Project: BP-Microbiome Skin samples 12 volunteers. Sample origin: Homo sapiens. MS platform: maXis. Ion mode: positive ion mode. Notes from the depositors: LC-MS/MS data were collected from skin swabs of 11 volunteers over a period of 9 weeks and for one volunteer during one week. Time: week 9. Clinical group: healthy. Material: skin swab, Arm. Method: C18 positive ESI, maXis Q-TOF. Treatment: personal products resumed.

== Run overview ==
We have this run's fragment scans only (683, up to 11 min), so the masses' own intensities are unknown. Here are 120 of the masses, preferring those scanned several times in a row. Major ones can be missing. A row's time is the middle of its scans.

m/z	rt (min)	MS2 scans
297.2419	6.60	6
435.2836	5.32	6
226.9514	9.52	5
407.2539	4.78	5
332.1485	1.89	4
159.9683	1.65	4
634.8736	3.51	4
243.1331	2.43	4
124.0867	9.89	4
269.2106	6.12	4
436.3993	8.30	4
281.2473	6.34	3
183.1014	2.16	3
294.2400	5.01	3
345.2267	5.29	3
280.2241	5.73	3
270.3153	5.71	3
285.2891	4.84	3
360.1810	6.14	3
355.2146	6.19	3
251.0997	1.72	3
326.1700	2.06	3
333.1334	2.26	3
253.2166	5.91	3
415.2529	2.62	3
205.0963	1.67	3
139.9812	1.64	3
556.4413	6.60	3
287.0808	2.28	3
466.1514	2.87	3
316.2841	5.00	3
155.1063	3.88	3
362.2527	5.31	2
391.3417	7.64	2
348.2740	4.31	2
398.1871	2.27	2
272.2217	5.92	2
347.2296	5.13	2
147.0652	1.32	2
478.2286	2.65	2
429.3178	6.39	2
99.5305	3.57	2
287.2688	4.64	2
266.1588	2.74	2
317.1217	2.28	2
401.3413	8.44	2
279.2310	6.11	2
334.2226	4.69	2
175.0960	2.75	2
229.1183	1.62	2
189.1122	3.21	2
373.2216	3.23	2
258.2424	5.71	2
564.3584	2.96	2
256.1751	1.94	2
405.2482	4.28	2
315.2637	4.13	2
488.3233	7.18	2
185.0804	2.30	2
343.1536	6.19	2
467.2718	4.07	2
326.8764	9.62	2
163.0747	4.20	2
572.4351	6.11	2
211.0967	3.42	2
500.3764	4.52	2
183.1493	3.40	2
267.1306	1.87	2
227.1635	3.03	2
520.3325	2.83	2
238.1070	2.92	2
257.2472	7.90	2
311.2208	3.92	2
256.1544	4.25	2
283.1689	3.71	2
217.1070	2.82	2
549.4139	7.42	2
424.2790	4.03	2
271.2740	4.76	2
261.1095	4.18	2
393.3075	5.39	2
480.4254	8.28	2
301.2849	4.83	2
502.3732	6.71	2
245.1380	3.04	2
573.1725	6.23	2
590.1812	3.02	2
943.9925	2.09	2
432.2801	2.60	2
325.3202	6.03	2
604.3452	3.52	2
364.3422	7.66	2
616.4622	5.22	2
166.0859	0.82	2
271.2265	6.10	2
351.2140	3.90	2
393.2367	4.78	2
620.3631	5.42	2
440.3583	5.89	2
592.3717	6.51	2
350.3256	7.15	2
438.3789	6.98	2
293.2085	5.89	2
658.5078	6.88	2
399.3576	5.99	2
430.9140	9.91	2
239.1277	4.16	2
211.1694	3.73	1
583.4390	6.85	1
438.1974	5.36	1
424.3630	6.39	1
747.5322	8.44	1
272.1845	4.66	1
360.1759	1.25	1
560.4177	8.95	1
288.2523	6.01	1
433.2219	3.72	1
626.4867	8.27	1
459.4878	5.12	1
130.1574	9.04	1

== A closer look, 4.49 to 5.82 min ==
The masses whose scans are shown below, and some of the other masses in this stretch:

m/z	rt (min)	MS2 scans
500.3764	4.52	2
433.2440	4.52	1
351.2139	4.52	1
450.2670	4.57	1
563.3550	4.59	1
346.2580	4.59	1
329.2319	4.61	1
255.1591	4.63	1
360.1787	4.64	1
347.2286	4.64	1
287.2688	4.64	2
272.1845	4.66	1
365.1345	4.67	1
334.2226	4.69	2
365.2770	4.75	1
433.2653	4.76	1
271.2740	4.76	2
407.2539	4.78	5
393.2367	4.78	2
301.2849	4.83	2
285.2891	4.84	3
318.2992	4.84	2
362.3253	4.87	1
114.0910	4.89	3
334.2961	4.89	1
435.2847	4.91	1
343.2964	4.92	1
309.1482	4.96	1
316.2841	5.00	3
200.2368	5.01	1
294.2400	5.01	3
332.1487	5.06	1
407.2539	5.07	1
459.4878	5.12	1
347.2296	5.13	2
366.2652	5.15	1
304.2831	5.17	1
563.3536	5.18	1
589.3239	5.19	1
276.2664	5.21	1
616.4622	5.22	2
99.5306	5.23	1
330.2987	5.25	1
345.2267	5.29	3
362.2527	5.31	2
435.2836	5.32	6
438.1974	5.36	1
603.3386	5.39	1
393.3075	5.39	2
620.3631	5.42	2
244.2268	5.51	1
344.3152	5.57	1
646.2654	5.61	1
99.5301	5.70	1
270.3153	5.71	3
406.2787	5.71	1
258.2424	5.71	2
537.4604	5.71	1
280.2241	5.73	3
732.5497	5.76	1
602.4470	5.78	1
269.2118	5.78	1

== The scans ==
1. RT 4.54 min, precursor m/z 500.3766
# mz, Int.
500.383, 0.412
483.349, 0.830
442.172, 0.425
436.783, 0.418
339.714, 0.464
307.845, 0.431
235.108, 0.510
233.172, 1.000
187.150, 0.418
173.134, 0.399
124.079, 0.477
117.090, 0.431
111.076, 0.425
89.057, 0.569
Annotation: Tentative composition C24H54NO9+. This spectrum alone may not be enough to confirm it. Some main peaks are unassigned, so the spectrum may be mixed.

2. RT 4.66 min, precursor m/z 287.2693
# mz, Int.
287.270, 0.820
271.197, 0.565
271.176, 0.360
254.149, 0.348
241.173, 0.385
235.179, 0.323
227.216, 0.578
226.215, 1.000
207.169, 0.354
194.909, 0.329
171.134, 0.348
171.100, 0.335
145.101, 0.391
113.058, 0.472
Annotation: Tentative composition C16H35N2O2+. A better scan would help confirm this. Some main peaks are unassigned, so the spectrum may be mixed.

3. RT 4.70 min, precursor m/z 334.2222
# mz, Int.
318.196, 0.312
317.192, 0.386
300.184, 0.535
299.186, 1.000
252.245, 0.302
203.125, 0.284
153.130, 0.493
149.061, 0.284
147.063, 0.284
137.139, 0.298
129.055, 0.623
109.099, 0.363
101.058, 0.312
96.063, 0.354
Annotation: Tentative composition C16H32NO6+. Another ion of the same compound would help confirm this. Some main peaks are unassigned, so the spectrum may be mixed.

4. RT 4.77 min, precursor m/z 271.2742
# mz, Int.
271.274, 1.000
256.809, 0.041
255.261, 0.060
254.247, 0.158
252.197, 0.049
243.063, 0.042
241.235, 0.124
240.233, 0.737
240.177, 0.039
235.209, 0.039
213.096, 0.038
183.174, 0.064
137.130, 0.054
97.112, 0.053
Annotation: [M+H]+ of C16H34N2O; a weak lead is putrescine-C12:0, CCCCCCCCCCCC(=O)NCCCCN or something close to it. A better scan would help confirm this. Estimated probability 0.54.
Peaks: m/z 271.274 C16H35N2O+ precursor; m/z 254.247 C16H32NO+ loss of NH3; m/z 240.233 C15H30NO+ loss of CH5N; m/z 183.174 C12H23O+ loss of C4H12N2

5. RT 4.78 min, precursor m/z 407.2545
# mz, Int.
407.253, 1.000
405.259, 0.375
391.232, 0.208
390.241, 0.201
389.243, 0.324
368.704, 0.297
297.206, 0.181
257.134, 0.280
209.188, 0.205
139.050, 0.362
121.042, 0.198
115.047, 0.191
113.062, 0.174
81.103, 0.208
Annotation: Mass differences fit H2O to 389.243.

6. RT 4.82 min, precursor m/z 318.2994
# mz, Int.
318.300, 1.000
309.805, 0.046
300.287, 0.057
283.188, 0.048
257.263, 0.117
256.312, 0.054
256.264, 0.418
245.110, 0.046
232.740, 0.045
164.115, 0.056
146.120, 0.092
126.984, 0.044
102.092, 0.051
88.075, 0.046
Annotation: Tentative composition C18H40NO3+.

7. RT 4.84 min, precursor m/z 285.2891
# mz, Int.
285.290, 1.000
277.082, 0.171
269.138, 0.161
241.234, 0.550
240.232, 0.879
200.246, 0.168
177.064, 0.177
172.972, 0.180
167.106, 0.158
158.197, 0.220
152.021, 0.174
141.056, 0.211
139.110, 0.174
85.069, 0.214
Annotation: The ion is C17H37N2O+. A better scan would help confirm this. Some main peaks are unassigned, so the spectrum may be mixed.

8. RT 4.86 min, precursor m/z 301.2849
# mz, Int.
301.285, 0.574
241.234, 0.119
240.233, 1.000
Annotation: Likely lauramidopropyl dimethylamine oxide, CCCCCCCCCCCC(=O)NCCC[N+](C)(C)[O-] or a close isomer (C17H36N2O2, [M+H]+). Estimated probability 0.76. Class: Fatty Acyls.
Peaks: m/z 301.285 C17H37N2O2+ precursor; m/z 240.233 C15H30NO+ loss of C2H7NO

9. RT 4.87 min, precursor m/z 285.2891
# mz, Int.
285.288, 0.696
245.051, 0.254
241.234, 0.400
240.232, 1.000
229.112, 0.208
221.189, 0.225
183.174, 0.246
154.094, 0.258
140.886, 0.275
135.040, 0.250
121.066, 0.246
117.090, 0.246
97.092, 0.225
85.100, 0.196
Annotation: The ion is C17H37N2O+. A better scan would help confirm this.

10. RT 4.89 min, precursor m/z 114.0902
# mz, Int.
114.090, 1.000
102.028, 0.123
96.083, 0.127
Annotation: Tentative composition C6H12NO+. A better scan would help confirm this.

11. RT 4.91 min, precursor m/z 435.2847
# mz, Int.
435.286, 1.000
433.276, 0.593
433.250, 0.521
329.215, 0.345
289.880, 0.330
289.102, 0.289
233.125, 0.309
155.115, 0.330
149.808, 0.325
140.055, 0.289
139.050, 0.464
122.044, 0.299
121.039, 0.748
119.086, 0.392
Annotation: Low-mass fragments fit 119.086 C9H11+.

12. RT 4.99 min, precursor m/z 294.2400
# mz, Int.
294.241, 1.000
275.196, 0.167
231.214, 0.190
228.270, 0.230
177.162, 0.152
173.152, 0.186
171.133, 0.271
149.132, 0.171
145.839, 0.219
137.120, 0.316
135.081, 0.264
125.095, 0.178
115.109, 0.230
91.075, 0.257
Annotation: Tentative composition C16H33NNaO2+. Another ion of the same compound would help confirm this.

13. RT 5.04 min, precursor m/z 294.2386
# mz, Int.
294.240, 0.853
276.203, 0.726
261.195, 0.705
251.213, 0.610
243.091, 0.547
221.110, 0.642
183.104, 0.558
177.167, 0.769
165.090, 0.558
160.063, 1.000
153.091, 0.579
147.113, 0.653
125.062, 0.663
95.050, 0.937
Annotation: The ion is C16H33NNaO2+. Another ion of the same compound would help confirm this. Some main peaks are unassigned, so the spectrum may be mixed.

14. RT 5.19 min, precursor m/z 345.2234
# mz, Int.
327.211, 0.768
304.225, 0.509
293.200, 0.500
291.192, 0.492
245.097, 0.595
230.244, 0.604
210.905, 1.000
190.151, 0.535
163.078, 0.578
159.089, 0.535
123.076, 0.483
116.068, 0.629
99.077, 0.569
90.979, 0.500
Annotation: Mass differences fit H2O to 327.211, 3 H2O to 291.192.

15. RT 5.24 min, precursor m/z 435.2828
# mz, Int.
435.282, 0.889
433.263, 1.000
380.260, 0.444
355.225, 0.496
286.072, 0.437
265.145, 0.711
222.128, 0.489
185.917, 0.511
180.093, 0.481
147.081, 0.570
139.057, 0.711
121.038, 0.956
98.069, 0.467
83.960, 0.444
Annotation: Tentative composition C24H39N2O5+. A better scan would help confirm this.

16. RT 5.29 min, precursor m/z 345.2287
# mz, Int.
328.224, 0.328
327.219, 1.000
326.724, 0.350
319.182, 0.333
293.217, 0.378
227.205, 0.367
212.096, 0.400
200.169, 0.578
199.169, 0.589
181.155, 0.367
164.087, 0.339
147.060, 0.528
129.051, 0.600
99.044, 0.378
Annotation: Tentative composition C18H33O6+. A better scan would help confirm this. Some main peaks are unassigned, so the spectrum may be mixed.

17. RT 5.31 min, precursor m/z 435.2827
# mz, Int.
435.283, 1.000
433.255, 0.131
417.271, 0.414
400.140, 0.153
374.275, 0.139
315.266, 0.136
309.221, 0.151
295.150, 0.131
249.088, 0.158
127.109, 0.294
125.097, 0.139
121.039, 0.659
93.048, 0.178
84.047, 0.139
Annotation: Tentative composition C24H39N2O5+. A better scan would help confirm this.

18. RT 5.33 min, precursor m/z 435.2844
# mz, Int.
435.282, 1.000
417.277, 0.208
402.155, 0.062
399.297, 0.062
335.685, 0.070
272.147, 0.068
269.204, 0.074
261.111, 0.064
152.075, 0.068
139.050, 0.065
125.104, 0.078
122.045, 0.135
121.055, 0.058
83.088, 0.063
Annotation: Tentative composition C24H39N2O5+. A better scan would help confirm this.

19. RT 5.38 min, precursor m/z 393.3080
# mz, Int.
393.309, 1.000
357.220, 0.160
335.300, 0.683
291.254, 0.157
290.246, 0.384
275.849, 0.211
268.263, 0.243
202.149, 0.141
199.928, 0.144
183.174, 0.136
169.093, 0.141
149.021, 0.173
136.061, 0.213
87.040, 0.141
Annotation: Tentative composition C21H42N2NaO3+. Another ion of the same compound would help confirm this.

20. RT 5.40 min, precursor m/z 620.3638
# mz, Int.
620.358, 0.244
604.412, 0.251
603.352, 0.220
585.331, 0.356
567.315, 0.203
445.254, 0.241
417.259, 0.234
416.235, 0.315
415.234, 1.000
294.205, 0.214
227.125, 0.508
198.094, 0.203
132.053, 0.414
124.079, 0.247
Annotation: The ion is C30H54NO12+. A better scan would help confirm this.

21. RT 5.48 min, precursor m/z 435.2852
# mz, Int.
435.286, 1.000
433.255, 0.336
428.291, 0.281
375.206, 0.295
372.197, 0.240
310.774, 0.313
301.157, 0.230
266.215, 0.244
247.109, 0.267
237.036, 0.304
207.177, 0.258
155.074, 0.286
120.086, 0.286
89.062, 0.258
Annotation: Tentative composition C24H39N2O5+. A better scan would help confirm this.

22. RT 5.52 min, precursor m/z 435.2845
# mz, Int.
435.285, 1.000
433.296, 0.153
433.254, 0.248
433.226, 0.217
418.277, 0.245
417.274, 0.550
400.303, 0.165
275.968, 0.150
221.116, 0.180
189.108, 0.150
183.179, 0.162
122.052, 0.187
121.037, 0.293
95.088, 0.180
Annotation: Tentative composition C24H39N2O5+. A better scan would help confirm this.

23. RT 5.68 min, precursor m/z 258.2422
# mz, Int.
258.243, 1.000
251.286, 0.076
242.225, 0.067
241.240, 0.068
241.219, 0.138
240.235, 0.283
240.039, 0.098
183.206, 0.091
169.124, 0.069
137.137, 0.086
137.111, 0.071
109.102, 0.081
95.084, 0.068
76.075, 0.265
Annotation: Ion C15H32NO2+, likely [M+H]+ of C15H31NO2; structure open.

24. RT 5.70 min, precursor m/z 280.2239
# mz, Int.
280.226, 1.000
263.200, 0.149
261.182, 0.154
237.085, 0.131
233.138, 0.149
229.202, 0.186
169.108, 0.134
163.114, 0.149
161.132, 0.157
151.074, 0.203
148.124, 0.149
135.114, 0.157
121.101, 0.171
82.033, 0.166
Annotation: Elutes with scan 23, and the two masses fit one molecule, C15H31NO2, as [M+H]+ there and [M+Na]+ here. That would make the ion C15H31NNaO2+.
Peaks: m/z 280.226 C15H31NNaO2+ precursor; m/z 263.200 C15H28NaO2+ loss of NH3; m/z 161.132 C12H17+; m/z 121.101 C9H13+

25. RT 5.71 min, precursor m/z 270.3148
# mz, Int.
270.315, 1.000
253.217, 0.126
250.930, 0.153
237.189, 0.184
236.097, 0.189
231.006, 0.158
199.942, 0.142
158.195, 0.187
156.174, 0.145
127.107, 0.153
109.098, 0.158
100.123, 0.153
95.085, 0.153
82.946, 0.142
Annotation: Tentative composition C18H40N+. A better scan would help confirm this. Some main peaks are unassigned, so the spectrum may be mixed.

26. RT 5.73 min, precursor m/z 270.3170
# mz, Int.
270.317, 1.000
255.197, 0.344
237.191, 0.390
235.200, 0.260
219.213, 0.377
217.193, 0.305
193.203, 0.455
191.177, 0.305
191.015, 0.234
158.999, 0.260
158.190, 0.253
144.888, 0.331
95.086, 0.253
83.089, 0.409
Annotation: Tentative composition C18H40N+. A better scan would help confirm this. Some main peaks are unassigned, so the spectrum may be mixed.

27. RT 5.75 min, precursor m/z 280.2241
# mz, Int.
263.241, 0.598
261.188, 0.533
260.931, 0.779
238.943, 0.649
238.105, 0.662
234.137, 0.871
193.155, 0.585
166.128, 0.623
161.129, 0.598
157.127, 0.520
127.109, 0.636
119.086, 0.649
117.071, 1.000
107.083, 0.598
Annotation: Elutes with scan 23, and the two masses fit one molecule, C15H31NO2, as [M+H]+ there and [M+Na]+ here. Without that clue: Unassigned.

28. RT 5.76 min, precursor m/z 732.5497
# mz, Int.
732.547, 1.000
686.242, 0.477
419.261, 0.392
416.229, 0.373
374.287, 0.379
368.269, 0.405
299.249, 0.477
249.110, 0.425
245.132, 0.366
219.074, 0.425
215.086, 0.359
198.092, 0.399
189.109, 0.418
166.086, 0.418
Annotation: Tentative composition C36H78NO13+. Another ion of the same compound would help confirm this.

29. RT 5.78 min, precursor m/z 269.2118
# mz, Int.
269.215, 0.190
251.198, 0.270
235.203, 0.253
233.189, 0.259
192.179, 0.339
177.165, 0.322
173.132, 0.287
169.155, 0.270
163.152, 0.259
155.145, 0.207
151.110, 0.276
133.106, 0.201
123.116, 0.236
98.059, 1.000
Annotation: Tentative composition C16H29O3+. A better scan would help confirm this. Some main peaks are unassigned, so the spectrum may be mixed.

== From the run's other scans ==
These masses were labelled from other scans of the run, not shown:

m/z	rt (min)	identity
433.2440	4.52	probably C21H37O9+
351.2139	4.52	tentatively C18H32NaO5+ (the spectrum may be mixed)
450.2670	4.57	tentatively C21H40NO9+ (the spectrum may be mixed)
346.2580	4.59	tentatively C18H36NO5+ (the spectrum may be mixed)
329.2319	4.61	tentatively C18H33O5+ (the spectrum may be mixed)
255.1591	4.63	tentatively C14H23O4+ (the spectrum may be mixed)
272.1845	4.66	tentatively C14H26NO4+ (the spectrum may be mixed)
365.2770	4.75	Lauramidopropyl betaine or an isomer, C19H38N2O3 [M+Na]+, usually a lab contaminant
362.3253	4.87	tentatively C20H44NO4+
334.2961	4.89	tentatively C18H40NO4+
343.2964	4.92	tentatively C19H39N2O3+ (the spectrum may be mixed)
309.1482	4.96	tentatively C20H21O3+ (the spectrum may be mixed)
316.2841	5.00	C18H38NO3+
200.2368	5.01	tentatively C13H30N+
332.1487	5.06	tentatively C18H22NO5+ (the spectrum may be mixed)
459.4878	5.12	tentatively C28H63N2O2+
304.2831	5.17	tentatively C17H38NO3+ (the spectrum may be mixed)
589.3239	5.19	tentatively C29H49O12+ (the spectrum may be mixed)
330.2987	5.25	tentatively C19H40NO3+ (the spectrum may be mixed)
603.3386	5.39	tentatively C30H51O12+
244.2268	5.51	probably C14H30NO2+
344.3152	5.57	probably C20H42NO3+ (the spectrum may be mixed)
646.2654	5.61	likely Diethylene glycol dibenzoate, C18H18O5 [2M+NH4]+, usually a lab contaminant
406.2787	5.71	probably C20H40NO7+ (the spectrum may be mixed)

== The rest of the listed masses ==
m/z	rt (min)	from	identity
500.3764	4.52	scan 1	tentatively C24H54NO9+ (the spectrum may be mixed)
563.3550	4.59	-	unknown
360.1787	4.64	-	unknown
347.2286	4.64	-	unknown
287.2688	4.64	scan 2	tentatively C16H35N2O2+ (the spectrum may be mixed)
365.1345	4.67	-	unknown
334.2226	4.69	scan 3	tentatively C16H32NO6+ (the spectrum may be mixed)
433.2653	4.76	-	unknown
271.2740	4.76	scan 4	tentatively putrescine-C12:0 or an isomer, C16H34N2O [M+H]+
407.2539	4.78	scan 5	unknown
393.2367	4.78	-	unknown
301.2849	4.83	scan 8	likely lauramidopropyl dimethylamine oxide or an isomer, C17H36N2O2 [M+H]+, usually a lab contaminant
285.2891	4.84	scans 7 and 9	probably C17H37N2O+ (the spectrum may be mixed)
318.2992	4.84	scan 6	tentatively C18H40NO3+
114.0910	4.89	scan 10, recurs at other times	tentatively C6H12NO+ (perhaps background, or a peak's tail)
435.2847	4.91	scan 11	unknown
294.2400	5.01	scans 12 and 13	tentatively C16H33NNaO2+
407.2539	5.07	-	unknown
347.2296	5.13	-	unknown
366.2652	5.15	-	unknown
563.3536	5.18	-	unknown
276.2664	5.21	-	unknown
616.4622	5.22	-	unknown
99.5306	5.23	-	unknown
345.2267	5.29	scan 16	tentatively C18H33O6+ (the spectrum may be mixed)
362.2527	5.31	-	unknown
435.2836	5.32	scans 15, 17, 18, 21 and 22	tentatively C24H39N2O5+
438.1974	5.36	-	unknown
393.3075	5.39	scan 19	tentatively C21H42N2NaO3+
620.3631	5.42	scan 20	probably C30H54NO12+
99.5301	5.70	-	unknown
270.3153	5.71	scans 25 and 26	tentatively C18H40N+ (the spectrum may be mixed)
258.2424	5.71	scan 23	probably C15H31NO2 [M+H]+
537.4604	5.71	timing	probably [2M+Na]+ of the molecule that gives 258.2424 (C15H31NO2)
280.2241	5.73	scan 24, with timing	probably [M+Na]+ of the molecule that gives 258.2424 (C15H31NO2)
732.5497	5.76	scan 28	tentatively C36H78NO13+
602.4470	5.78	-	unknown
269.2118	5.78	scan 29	tentatively C16H29O3+ (the spectrum may be mixed)

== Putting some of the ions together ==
- At 5.71 min, 3 masses probably come from one molecule, C15H31NO2: 258.2424 [M+H]+, 280.2241 [M+Na]+ and 537.4604 [2M+Na]+.